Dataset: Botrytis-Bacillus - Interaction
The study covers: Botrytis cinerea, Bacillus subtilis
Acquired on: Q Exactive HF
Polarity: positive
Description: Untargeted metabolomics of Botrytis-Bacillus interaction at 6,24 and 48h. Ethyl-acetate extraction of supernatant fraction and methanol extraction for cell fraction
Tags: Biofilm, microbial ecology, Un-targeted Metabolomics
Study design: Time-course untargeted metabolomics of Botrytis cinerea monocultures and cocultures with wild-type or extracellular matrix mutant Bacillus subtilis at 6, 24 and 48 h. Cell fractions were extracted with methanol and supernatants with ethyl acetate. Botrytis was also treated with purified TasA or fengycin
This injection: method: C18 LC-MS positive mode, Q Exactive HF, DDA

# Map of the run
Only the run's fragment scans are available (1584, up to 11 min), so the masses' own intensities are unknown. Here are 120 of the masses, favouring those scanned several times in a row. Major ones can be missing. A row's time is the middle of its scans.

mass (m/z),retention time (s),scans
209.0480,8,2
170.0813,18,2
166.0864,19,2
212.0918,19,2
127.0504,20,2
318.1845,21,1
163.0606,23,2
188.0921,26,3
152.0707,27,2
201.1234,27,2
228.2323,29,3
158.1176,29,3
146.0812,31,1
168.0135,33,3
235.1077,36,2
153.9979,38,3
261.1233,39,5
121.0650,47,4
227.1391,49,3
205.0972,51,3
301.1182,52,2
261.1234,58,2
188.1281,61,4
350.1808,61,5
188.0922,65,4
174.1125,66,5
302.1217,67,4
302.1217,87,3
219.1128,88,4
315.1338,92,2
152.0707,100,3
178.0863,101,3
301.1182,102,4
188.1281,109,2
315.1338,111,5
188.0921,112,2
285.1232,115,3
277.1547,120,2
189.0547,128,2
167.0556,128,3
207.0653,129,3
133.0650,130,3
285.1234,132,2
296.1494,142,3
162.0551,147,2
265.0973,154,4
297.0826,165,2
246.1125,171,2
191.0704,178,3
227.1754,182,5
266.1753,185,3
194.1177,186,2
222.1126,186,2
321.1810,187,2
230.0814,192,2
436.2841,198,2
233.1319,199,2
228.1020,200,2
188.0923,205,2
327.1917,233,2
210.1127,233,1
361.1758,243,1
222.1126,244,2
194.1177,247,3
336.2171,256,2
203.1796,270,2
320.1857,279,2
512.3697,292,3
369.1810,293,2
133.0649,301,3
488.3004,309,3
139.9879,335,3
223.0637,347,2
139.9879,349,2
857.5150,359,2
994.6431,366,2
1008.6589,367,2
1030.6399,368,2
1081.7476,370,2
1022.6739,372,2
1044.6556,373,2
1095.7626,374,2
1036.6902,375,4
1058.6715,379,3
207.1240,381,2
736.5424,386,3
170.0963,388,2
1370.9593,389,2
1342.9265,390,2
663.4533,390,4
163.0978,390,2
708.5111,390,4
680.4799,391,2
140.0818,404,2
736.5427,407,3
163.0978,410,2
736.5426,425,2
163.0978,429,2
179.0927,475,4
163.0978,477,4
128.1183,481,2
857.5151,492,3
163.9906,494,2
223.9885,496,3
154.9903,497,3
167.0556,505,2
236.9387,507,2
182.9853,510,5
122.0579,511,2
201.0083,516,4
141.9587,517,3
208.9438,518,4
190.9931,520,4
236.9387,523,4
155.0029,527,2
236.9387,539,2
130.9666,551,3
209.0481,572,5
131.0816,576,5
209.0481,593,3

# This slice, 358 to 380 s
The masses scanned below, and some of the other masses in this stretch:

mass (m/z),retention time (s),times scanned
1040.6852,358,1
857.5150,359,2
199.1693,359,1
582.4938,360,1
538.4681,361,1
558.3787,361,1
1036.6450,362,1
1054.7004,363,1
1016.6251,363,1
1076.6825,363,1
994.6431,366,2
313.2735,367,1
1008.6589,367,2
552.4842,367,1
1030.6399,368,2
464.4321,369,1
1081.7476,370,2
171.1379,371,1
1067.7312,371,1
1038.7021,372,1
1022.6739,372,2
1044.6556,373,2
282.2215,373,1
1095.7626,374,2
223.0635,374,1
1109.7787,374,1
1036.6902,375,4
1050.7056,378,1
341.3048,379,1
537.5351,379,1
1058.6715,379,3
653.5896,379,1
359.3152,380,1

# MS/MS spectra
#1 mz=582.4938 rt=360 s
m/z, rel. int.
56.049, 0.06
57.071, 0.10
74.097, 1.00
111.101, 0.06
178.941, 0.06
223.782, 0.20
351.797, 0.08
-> By mass alone: 74.097 C4H12N+, 57.071 C4H9+, 56.049 C3H6N+.

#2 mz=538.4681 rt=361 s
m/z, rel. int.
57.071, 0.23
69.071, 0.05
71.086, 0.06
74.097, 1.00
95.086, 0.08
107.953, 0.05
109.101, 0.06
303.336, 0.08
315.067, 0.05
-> By mass alone: 109.101 C8H13+, 95.086 C7H11+, 74.097 C4H12N+, 71.086 C5H11+, 69.071 C5H9+, 57.071 C4H9+.

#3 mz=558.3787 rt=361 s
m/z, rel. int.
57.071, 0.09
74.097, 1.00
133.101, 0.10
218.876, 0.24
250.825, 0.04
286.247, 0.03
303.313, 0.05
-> Tentative composition C33H52NO6+. This scan alone may not settle the call. Estimated probability 0.70.
Peaks:
- 57.071 = C4H9+
- 133.101 = C10H13+

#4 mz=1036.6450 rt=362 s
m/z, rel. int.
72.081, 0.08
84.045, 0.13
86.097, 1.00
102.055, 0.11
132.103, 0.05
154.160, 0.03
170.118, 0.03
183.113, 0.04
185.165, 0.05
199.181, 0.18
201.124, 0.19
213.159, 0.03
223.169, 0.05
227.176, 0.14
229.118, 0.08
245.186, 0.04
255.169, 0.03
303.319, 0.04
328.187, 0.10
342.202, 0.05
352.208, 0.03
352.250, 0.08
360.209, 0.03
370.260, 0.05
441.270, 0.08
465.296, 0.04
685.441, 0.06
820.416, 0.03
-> By mass alone: 102.055 C4H8NO2+, 86.097 C5H12N+, 84.045 C4H6NO+, 72.081 C4H10N+. Commonly read as 86.097 (leucine or isoleucine immonium), though other structures fit.

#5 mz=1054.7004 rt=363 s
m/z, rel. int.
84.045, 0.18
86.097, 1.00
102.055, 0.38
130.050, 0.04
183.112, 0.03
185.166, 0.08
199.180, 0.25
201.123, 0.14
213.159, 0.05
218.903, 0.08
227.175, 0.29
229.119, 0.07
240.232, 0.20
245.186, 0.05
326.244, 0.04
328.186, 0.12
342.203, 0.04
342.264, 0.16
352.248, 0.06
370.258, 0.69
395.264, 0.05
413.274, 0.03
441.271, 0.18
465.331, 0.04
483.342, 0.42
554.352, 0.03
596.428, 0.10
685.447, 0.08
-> [M+H]+ of C53H95N7O14; a weak lead is CCC(C)CCCCCCCCC(O)CC(=O)NC(CCC(=O)O)C(=O)NC(CC(C)C)C(=O)NC(CC(C)C)C(=O)NC(C(=O)NC(CC(=O)O)C(=O)NC(CC(C)C)C(=O)NC(CC(C)C)C(=O)O)C(C)C or something close to it. Estimated probability 0.52. Class: Carboxylic acids and derivatives.
Ranked candidates for C53H95N7O14 [M+H]+:
- CCC(C)CCCCCCCCC(O)CC(=O)NC(CCC(=O)O)C(=O)NC(CC(C)C)C(=O)NC(CC(C)C)C(=O)NC(C(=O)NC(CC(=O)O)C(=O)NC(CC(C)C)C(=O)NC(CC(C)C)C(=O)O)C(C)C (0.19)
- CC(C)CCCCCCCCCC(O)CC(=O)NC(CCC(=O)O)C(=O)NC(CC(C)C)C(=O)NC(CC(C)C)C(=O)NC(C(=O)NC(CC(=O)O)C(=O)NC(CC(C)C)C(=O)NC(CC(C)C)C(=O)O)C(C)C (0.12)
- Gageostatin B, CCC(C)CC(C)CCCCCC(O)CC(=O)NC(CCC(=O)O)C(=O)NC(CC(C)C)C(=O)NC(CC(C)C)C(=O)NC(C(=O)NC(CC(=O)O)C(=O)NC(CC(C)C)C(=O)NC(CC(C)C)C(=O)O)C(C)C (0.05)
- other (0.64)
Peaks:
- 84.045 = C4H6NO+
- 86.097 = C5H12N+
- 102.055 = C4H8NO2+
- 185.166 = C10H21N2O+
- 199.180 = C11H23N2O+
- 201.123 = C9H17N2O3+
- 227.175 = C12H23N2O2+
- 229.119 = C10H17N2O4+
- 240.232 = C15H30NO+
- 245.186 = C12H25N2O3+
- 342.264 = C19H36NO4+
- 352.248 = C20H34NO4+
- 395.264 = C19H39O8+

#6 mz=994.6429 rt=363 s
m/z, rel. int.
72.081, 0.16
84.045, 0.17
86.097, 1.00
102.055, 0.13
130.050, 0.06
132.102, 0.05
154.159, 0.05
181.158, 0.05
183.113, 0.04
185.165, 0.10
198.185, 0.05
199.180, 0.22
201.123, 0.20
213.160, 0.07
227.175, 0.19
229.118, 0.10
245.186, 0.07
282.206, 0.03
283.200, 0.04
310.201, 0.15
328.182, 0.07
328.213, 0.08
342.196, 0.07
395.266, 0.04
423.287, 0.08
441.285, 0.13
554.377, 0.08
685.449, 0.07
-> Likely formula C50H87N7O13 ([M+H]+, ion C50H88N7O13+). Estimated probability 0.96. Class: Peptidomimetics.
Ranked candidates for C50H87N7O13 [M+H]+:
- CCCCCCCCCC1CC(=O)NC(CCC(=O)O)C(=O)NC(CC(C)C)C(=O)NC(CC(C)C)C(=O)NC(C(C)C)C(=O)NC(CC(=O)O)C(=O)NC(CC(C)C)C(=O)NC(CC(C)C)C(=O)O1 (0.23)
- Lipopeptide NO, CC(C)CCCCCCC1CC(=O)NC(CCC(=O)O)C(=O)NC(CC(C)C)C(=O)NC(CC(C)C)C(=O)NC(C(C)C)C(=O)NC(CC(=O)O)C(=O)NC(CC(C)C)C(=O)NC(CC(C)C)C(=O)O1 (0.20)
- other (0.57)
Peaks:
- 72.081 = C4H10N+
- 84.045 = C4H6NO+
- 86.097 = C5H12N+
- 102.055 = C4H8NO2+
- 130.050 = C5H8NO3+
- 132.102 = C6H14NO2+
- 154.159 = C10H20N+
- 181.158 = C12H21O+
- 183.113 = C9H15N2O2+
- 185.165 = C10H21N2O+
- 198.185 = C12H24NO+
- 199.180 = C11H23N2O+
- 201.123 = C9H17N2O3+
- 213.160 = C11H21N2O2+
- 227.175 = C12H23N2O2+
- 229.118 = C10H17N2O4+
- 245.186 = C12H25N2O3+
- 310.201 = C17H28NO4+
- 342.196 = C23H24N3+
- 554.377 = C24H52N5O9+

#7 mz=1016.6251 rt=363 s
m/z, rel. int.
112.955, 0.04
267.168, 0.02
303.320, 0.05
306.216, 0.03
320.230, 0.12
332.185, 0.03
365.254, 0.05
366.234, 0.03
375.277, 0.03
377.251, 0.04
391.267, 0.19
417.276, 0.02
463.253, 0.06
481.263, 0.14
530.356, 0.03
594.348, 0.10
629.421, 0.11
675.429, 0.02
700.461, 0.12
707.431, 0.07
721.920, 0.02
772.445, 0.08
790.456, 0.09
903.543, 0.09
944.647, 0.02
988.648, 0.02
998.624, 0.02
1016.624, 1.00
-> Appears at about the same time as scan 6, and together they fit one molecule, C50H87N7O13, as [M+H]+ there and [M+Na]+ here. [M+Na]+ of C50H87N7O13; a weak lead is Lipopeptide NO, CC(C)CCCCCCC1CC(=O)NC(CCC(=O)O)C(=O)NC(CC(C)C)C(=O)NC(CC(C)C)C(=O)NC(C(C)C)C(=O)NC(CC(=O)O)C(=O)NC(CC(C)C)C(=O)NC(CC(C)C)C(=O)O1 or something close to it. Estimated probability 0.53. Class: Peptidomimetics.
Ranked candidates for C50H87N7O13 [M+Na]+:
- Lipopeptide NO, CC(C)CCCCCCC1CC(=O)NC(CCC(=O)O)C(=O)NC(CC(C)C)C(=O)NC(CC(C)C)C(=O)NC(C(C)C)C(=O)NC(CC(=O)O)C(=O)NC(CC(C)C)C(=O)NC(CC(C)C)C(=O)O1 (0.16)
- CCCCCCCCCC1CC(=O)NC(CCC(=O)O)C(=O)NC(CC(C)C)C(=O)NC(CC(C)C)C(=O)NC(C(C)C)C(=O)NC(CC(=O)O)C(=O)NC(CC(C)C)C(=O)NC(CC(C)C)C(=O)O1 (0.09)
- CCC(C)C1NC(=O)C(CC(C)C)NC(=O)C(CC(=O)O)NC(=O)C(C(C)C)NC(=O)C(CC(C)C)NC(=O)C(CC(C)C)NC(=O)C(CCC(=O)O)NC(=O)CC(CCCCCCC(C)C)OC1=O (in silico) (0.03)
- other (0.72)
Peaks:
- 267.168 = C12H24N2NaO3+
- 306.216 = C15H29N3NaO2+
- 320.230 = C13H30N5O4+
- 1016.624 = C50H87N7NaO13+ (precursor)

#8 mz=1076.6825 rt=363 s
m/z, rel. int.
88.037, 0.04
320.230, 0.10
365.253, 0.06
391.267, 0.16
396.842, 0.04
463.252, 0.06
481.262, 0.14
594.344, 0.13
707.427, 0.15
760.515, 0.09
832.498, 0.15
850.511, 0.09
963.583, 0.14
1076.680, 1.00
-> Comes out with scan 5, and together they fit one molecule, C53H95N7O14, as [M+H]+ there and [M+Na]+ here. That would make the ion C53H95N7NaO14+.
Ranked candidates for C53H95N7O14 [M+Na]+:
- CC(C)CCCCCCCCCC(O)CC(=O)NC(CCC(=O)O)C(=O)NC(CC(C)C)C(=O)NC(CC(C)C)C(=O)NC(C(=O)NC(CC(=O)O)C(=O)NC(CC(C)C)C(=O)NC(CC(C)C)C(=O)O)C(C)C (0.14)
- CCC(C)CCCCCCCCC(O)CC(=O)NC(CCC(=O)O)C(=O)NC(CC(C)C)C(=O)NC(CC(C)C)C(=O)NC(C(=O)NC(CC(=O)O)C(=O)NC(CC(C)C)C(=O)NC(CC(C)C)C(=O)O)C(C)C (0.13)
- Gageostatin B, CCC(C)CC(C)CCCCCC(O)CC(=O)NC(CCC(=O)O)C(=O)NC(CC(C)C)C(=O)NC(CC(C)C)C(=O)NC(C(=O)NC(CC(=O)O)C(=O)NC(CC(C)C)C(=O)NC(CC(C)C)C(=O)O)C(C)C (0.03)
- other (0.70)
Peaks:
- 320.230 = C13H30N5O4+
- 391.267 = C16H35N6O5+
- 1076.680 = C53H95N7NaO14+ (precursor)

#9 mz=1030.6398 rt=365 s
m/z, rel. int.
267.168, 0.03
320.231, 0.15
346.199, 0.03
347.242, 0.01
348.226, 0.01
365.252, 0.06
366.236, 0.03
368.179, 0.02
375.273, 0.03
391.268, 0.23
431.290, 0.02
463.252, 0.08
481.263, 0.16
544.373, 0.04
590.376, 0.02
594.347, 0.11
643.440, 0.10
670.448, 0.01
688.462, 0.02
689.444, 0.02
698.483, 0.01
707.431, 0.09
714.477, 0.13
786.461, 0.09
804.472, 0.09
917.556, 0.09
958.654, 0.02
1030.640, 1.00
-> Likely formula C51H89N7O13 ([M+Na]+, ion C51H89N7NaO13+). Estimated probability 0.90.
Ranked candidates for C51H89N7O13 [M+Na]+:
- CCC(C)C1NC(=O)C(CC(C)C)NC(=O)C(CC(=O)O)NC(=O)C(C(C)C)NC(=O)C(CC(C)C)NC(=O)C(CC(C)C)NC(=O)C(CCC(=O)O)NC(=O)CC(CCCCCCCC(C)C)OC1=O (0.09)
- Surfactin A, CC(C)CCCCCCCC1CC(=O)NC(CCC(=O)O)C(=O)NC(CC(C)C)C(=O)NC(CC(C)C)C(=O)NC(C(C)C)C(=O)NC(CC(=O)O)C(=O)NC(CC(C)C)C(=O)NC(CC(C)C)C(=O)O1 (0.09)
- CCC(C)CCCCCCC1CC(=O)NC(CCC(=O)O)C(=O)NC(CC(C)C)C(=O)NC(CC(C)C)C(=O)NC(C(C)C)C(=O)NC(CC(=O)O)C(=O)NC(CC(C)C)C(=O)NC(C(C)CC)C(=O)O1 (0.08)
- Gageostatin C, CCC(C)CC(C)CCCC=CC(=O)NC(CCC(=O)O)C(=O)NC(CC(C)C)C(=O)NC(CC(C)C)C(=O)NC(C(=O)NC(CC(=O)O)C(=O)NC(CC(C)C)C(=O)NC(CC(C)C)C(=O)O)C(C)C (0.08)
- CCC(C)CCCCCCC1CC(=O)NC(CCC(=O)O)C(=O)NC(CC(C)C)C(=O)NC(CC(C)C)C(=O)NC(C(C)C)C(=O)NC(CC(=O)O)C(=O)NC(CC(C)C)C(=O)NC(CC(C)C)C(=O)O1 (0.04)
- other (0.62)
Peaks:
- 917.556 = C45H78N6NaO12+
- 1030.640 = C51H89N7NaO13+ (precursor)

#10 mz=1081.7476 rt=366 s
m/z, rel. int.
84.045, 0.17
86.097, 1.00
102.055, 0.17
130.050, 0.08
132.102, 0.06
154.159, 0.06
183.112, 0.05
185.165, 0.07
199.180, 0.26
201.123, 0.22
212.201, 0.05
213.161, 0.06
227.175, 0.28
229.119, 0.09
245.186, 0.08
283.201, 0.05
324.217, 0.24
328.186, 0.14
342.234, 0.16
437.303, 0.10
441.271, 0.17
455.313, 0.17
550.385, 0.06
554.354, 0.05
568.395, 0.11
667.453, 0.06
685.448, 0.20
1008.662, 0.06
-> Likely formula C55H97N7O13 ([M+NH4]+, ion C55H101N8O13+). Estimated probability 0.94. Class: Peptidomimetics.
Peaks:
- 84.045 = C4H6NO+
- 86.097 = C5H12N+
- 102.055 = C4H8NO2+
- 130.050 = C5H8NO3+
- 132.102 = C6H14NO2+
- 154.159 = C10H20N+
- 183.112 = C9H15N2O2+
- 185.165 = C10H21N2O+
- 199.180 = C11H23N2O+
- 201.123 = C9H17N2O3+
- 212.201 = C13H26NO+
- 213.161 = C11H21N2O2+
- 227.175 = C12H23N2O2+
- 245.186 = C12H25N2O3+
- 324.217 = C18H30NO4+
- 1008.662 = C51H90N7O13+ loss of C4H11N

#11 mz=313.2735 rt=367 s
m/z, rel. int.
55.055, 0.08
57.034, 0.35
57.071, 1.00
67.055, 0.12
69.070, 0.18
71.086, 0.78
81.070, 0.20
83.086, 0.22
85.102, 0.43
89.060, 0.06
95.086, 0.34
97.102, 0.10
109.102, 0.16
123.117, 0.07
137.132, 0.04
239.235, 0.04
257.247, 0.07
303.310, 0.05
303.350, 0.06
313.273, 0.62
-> Composition C19H37O3+; not identified further. Estimated probability 1.00.
Peaks:
- 55.055 = C4H7+
- 57.034 = C3H5O+
- 57.071 = C4H9+
- 67.055 = C5H7+
- 69.070 = C5H9+
- 71.086 = C5H11+
- 81.070 = C6H9+
- 83.086 = C6H11+
- 85.102 = C6H13+
- 95.086 = C7H11+
- 97.102 = C7H13+
- 109.102 = C8H13+
- 123.117 = C9H15+
- 313.273 = C19H37O3+ (precursor)

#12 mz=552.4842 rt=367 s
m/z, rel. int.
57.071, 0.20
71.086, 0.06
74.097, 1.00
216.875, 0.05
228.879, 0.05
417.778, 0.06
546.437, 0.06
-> By mass alone: 74.097 C4H12N+, 71.086 C5H11+, 57.071 C4H9+.

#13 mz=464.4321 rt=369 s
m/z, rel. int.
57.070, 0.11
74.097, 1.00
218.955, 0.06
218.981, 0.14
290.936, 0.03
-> By mass alone: 74.097 C4H12N+, 57.070 C4H9+.

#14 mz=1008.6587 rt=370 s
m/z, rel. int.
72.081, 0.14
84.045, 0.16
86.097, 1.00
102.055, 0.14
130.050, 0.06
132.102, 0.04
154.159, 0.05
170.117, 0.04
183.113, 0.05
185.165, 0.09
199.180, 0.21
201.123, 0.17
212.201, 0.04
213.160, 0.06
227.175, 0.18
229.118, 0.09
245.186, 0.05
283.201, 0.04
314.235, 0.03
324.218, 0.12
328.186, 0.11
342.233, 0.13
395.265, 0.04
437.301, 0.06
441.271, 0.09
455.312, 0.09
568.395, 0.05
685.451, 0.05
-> Comes out with scan 9, and together they fit one molecule, C51H89N7O13, as [M+Na]+ there and [M+H]+ here. So this ion is probably C51H90N7O13+.
Peaks:
- 72.081 = C4H10N+
- 84.045 = C4H6NO+
- 86.097 = C5H12N+
- 102.055 = C4H8NO2+
- 130.050 = C5H8NO3+
- 132.102 = C6H14NO2+
- 154.159 = C10H20N+
- 170.117 = C9H16NO2+
- 183.113 = C9H15N2O2+
- 185.165 = C10H21N2O+
- 199.180 = C11H23N2O+
- 201.123 = C9H17N2O3+
- 212.201 = C13H26NO+
- 213.160 = C11H21N2O2+
- 227.175 = C12H23N2O2+
- 229.118 = C10H17N2O4+
- 245.186 = C12H25N2O3+
- 328.186 = C15H26N3O5+
- 437.301 = C24H41N2O5+

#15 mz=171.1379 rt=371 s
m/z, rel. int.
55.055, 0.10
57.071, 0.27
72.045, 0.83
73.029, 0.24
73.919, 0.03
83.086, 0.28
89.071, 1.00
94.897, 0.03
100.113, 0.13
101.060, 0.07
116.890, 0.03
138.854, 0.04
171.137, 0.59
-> Likely formula C10H18O2 ([M+H]+, ion C10H19O2+).

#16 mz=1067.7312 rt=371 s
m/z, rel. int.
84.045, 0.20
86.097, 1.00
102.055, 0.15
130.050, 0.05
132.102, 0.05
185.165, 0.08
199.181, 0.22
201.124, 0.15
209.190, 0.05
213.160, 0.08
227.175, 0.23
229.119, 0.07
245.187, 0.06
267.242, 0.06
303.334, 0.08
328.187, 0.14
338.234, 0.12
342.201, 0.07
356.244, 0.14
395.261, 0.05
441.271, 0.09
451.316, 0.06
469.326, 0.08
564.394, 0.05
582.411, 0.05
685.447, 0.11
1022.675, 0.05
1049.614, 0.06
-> [M+NH4]+ of C54H95N7O13: Surfactin D, CC(C)CCCCCCCCCCC1CC(=O)NC(CCC(=O)O)C(=O)NC(CC(C)C)C(=O)NC(CC(C)C)C(=O)NC(C(C)C)C(=O)NC(CC(=O)O)C(=O)NC(CC(C)C)C(=O)NC(CC(C)C)C(=O)O1, or an isomer much like it. Estimated probability 0.96.
Peaks:
- 84.045 = C4H6NO+
- 86.097 = C5H12N+
- 102.055 = C4H8NO2+
- 130.050 = C5H8NO3+
- 132.102 = C6H14NO2+
- 185.165 = C10H21N2O+
- 199.181 = C11H23N2O+
- 201.124 = C9H17N2O3+
- 209.190 = C14H25O+
- 213.160 = C11H21N2O2+
- 227.175 = C12H23N2O2+
- 229.119 = C10H17N2O4+
- 245.187 = C12H25N2O3+
- 328.187 = C15H26N3O5+
- 1022.675 = C52H92N7O13+ loss of C2H7N

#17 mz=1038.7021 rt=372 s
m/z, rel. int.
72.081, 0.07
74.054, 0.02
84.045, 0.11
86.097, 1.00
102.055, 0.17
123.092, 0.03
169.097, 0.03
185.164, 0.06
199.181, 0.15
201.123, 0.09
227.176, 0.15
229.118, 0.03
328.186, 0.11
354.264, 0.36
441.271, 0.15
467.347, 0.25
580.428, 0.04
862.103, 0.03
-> [M+H]+ of C53H93N7O13; a weak lead is CCCCCCCCCCCCCC1CC(=O)NC(CCC(=O)O)C(=O)NC(C(C)C)C(=O)NC(CC(C)C)C(=O)NC(C(C)C)C(=O)NC(CC(=O)O)C(=O)NC(CC(C)C)C(=O)NC(CC(C)C)C(=O)O1 or something close to it. Estimated probability 0.52. Class: Peptidomimetics. The selected precursor is its M+2 isotope peak.

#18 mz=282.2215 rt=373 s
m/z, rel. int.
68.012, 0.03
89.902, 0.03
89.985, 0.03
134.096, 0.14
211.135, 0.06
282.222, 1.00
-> Likely formula C20H27N ([M+H]+, ion C20H28N+). Estimated probability 0.84.
Peaks:
- 134.096 = C9H12N+
- 211.135 = C15H17N+•
- 282.222 = C20H28N+ (precursor)

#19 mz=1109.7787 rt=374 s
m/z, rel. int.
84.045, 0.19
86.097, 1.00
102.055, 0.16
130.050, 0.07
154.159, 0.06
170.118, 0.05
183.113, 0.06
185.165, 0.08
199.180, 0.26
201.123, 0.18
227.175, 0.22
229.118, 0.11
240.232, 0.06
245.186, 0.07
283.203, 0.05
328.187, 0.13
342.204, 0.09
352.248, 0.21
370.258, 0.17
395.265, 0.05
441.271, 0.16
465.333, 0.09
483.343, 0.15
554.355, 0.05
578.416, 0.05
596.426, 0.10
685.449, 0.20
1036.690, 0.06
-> Likely formula C57H101N7O13 ([M+NH4]+, ion C57H105N8O13+). Estimated probability 0.89. Class: Peptidomimetics.
Peaks:
- 84.045 = C4H6NO+
- 86.097 = C5H12N+
- 102.055 = C4H8NO2+
- 130.050 = C5H8NO3+
- 154.159 = C10H20N+
- 170.118 = C9H16NO2+
- 183.113 = C9H15N2O2+
- 185.165 = C10H21N2O+
- 199.180 = C11H23N2O+
- 201.123 = C9H17N2O3+
- 227.175 = C12H23N2O2+
- 229.118 = C10H17N2O4+
- 240.232 = C15H30NO+
- 245.186 = C12H25N2O3+
- 283.203 = C15H27N2O3+
- 328.187 = C15H26N3O5+
- 1036.690 = C53H94N7O13+ loss of C4H11N

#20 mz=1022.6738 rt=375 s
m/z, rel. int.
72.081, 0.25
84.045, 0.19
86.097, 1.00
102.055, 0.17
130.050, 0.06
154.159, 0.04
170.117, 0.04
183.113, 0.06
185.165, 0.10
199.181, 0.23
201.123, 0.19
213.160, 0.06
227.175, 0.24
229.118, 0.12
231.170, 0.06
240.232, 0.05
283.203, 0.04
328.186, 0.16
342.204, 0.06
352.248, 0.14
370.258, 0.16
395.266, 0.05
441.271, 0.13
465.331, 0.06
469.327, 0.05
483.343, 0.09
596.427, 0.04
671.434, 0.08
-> Likely formula C52H91N7O13 ([M+H]+, ion C52H92N7O13+). Estimated probability 0.99. Class: Peptidomimetics.
Ranked candidates for C52H91N7O13 [M+H]+:
- CC(C)CCCCCCCCCC1CC(=O)NC(CCC(=O)O)C(=O)NC(CC(C)C)C(=O)NC(CC(C)C)C(=O)NC(C(C)C)C(=O)NC(CC(=O)O)C(=O)NC(CC(C)C)C(=O)NC(C(C)C)C(=O)O1 (0.44)
- CCC(C)CCCCCCCCC1CC(=O)NC(CCC(=O)O)C(=O)NC(CC(C)C)C(=O)NC(CC(C)C)C(=O)NC(C(C)C)C(=O)NC(CC(=O)O)C(=O)NC(CC(C)C)C(=O)NC(C(C)C)C(=O)O1 (0.12)
- CCCCCCCCCCCCCC1OC(=O)C(CC(C)C)NC(=O)C(CC(C)C)NC(=O)C(CC(=O)O)NC(=O)C(C(C)C)NC(=O)C(CC(C)C)NC(=O)C(C(C)C)NC(=O)C(CCC(=O)O)NC1=O (0.04)
- other (0.40)
Peaks:
- 72.081 = C4H10N+
- 84.045 = C4H6NO+
- 86.097 = C5H12N+
- 102.055 = C4H8NO2+
- 130.050 = C5H8NO3+
- 183.113 = C9H15N2O2+
- 185.165 = C10H21N2O+
- 199.181 = C11H23N2O+
- 201.123 = C9H17N2O3+
- 213.160 = C11H21N2O2+
- 227.175 = C12H23N2O2+
- 229.118 = C10H17N2O4+
- 240.232 = C15H30NO+
- 352.248 = C20H34NO4+

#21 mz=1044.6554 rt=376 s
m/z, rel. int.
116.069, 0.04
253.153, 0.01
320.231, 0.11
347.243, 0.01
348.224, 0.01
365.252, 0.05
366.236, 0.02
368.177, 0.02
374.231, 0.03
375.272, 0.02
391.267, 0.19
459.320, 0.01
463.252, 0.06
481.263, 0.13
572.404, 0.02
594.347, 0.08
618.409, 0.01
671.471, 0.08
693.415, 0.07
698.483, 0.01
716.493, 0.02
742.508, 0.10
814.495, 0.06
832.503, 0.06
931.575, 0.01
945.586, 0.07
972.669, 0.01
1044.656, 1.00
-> Comes out with scan 20, and together they fit one molecule, C52H91N7O13, as [M+H]+ there and [M+Na]+ here. So this ion is probably C52H91N7NaO13+.
Peaks:
- 253.153 = C11H22N2NaO3+
- 348.224 = C14H30N5O5+
- 375.272 = C16H35N6O4+
- 945.586 = C47H82N6NaO12+ loss of C5H9NO
- 1044.656 = C52H91N7NaO13+ (precursor)

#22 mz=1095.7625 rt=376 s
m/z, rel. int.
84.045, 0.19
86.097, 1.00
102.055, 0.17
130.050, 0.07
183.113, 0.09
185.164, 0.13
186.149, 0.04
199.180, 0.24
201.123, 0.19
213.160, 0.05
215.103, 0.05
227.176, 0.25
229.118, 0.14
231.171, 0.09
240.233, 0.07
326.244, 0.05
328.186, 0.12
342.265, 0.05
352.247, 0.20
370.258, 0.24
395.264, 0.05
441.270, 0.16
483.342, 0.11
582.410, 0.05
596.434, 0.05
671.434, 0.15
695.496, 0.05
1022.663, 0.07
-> Tentative composition C56H103N8O13+. Estimated probability 0.53.
Peaks:
- 84.045 = C4H6NO+
- 86.097 = C5H12N+
- 102.055 = C4H8NO2+
- 130.050 = C5H8NO3+
- 183.113 = C9H15N2O2+
- 186.149 = C10H20NO2+
- 199.180 = C11H23N2O+
- 201.123 = C9H17N2O3+
- 213.160 = C11H21N2O2+
- 215.103 = C9H15N2O4+
- 227.176 = C12H23N2O2+
- 229.118 = C8H15N5O3+•
- 231.171 = C11H23N2O3+
- 240.233 = C15H30NO+
- 326.244 = C17H32N3O3+
- 395.264 = C19H39O8+

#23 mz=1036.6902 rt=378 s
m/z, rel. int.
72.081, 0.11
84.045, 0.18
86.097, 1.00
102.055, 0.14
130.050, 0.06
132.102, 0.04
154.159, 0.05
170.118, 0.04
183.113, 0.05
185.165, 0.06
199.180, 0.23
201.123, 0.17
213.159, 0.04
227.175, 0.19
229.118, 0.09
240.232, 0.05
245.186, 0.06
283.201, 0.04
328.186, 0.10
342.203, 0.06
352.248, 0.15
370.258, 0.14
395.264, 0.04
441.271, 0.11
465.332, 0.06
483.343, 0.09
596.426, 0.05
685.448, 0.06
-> Likely formula C53H93N7O13 ([M+H]+, ion C53H94N7O13+). Estimated probability 1.00. Class: Peptidomimetics.
Peaks:
- 72.081 = C4H10N+
- 84.045 = C4H6NO+
- 86.097 = C5H12N+
- 102.055 = C4H8NO2+
- 130.050 = C5H8NO3+
- 132.102 = C6H14NO2+
- 154.159 = C10H20N+
- 170.118 = C9H16NO2+
- 183.113 = C9H15N2O2+
- 185.165 = C10H21N2O+
- 199.180 = C11H23N2O+
- 201.123 = C9H17N2O3+
- 213.159 = C11H21N2O2+
- 227.175 = C12H23N2O2+
- 229.118 = C10H17N2O4+
- 240.232 = C15H30NO+
- 245.186 = C12H25N2O3+

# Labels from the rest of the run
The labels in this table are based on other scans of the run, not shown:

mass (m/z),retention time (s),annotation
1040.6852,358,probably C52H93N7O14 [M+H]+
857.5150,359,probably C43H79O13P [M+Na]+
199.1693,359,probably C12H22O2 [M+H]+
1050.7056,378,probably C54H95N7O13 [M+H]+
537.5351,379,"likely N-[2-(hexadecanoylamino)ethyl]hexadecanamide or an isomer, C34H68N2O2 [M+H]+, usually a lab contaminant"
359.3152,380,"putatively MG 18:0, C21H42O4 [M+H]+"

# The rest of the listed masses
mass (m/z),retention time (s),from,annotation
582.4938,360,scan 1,unassigned
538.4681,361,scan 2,unassigned
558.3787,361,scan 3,tentatively C33H52NO6+
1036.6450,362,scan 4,unassigned
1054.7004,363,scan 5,"tentatively CCC(C)CCCCCCCCC(O)CC(=O)NC(CCC(=O)O)C(=O)NC(CC(C)C)C(=O)NC(CC(C)C)C(=O)NC(C(=O)NC(CC(=O)O)C(=O)NC(CC(C)C)C(=O)NC(CC(C)C)C(=O)O)C(C)C or an isomer, C53H95N7O14 [M+H]+"
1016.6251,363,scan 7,"tentatively Lipopeptide NO or an isomer, C50H87N7O13 [M+Na]+"
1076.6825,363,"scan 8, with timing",probably [M+Na]+ of the molecule that gives 1054.7004 (C53H95N7O14)
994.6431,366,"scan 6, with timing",probably [M+H]+ of the molecule that gives 1016.6251 (tentatively Lipopeptide NO or an isomer)
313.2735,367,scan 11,C19H37O3+
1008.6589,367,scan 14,probably C51H89N7O13 [M+H]+
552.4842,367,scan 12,unassigned
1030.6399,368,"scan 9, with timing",probably [M+Na]+ of the molecule that gives 1008.6589 (C51H89N7O13)
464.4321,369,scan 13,unassigned
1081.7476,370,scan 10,probably C55H97N7O13 [M+NH4]+
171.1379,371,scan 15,probably C10H18O2 [M+H]+
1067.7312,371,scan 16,"Surfactin D or an isomer, C54H95N7O13 [M+NH4]+"
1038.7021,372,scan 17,perhaps an isotope peak of C53H94N7O13+
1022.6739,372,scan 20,probably C52H91N7O13 [M+H]+
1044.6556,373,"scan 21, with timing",probably [M+Na]+ of the molecule that gives 1022.6739 (C52H91N7O13)
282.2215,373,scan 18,probably C20H27N [M+H]+
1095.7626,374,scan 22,tentatively C56H103N8O13+
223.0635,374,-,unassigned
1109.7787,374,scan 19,probably C57H101N7O13 [M+NH4]+
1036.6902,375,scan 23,probably C53H93N7O13 [M+H]+
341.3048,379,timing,probably [M+H-H2O]+ of the molecule that gives 359.3152 (putatively MG 18:0)
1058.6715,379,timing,probably [M+Na]+ of the molecule that gives 1036.6902 (C53H93N7O13)
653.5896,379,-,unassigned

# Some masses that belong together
- At 363 s, 2 masses probably come from one molecule, tentatively CCC(C)CCCCCCCCC(O)CC(=O)NC(CCC(=O)O)C(=O)NC(CC(C)C)C(=O)NC(CC(C)C)C(=O)NC(C(=O)NC(CC(=O)O)C(=O)NC(CC(C)C)C(=O)NC(CC(C)C)C(=O)O)C(C)C or an isomer (C53H95N7O14): 1054.7004 [M+H]+ and 1076.6825 [M+Na]+.
- At 363 s, 2 masses probably come from one molecule, tentatively Lipopeptide NO or an isomer (C50H87N7O13): 1016.6251 [M+Na]+ and 994.6431 [M+H]+.
- At 367 s, 2 masses probably come from one molecule, C51H89N7O13: 1008.6589 [M+H]+ and 1030.6399 [M+Na]+.
- At 372 s, 2 masses probably come from one molecule, C52H91N7O13: 1022.6739 [M+H]+ and 1044.6556 [M+Na]+.
- At 375 s, 2 masses probably come from one molecule, C53H93N7O13: 1036.6902 [M+H]+ and 1058.6715 [M+Na]+.
- At 380 s, 2 masses probably come from one molecule, putatively MG 18:0 (C21H42O4): 359.3152 [M+H]+ and 341.3048 [M+H-H2O]+.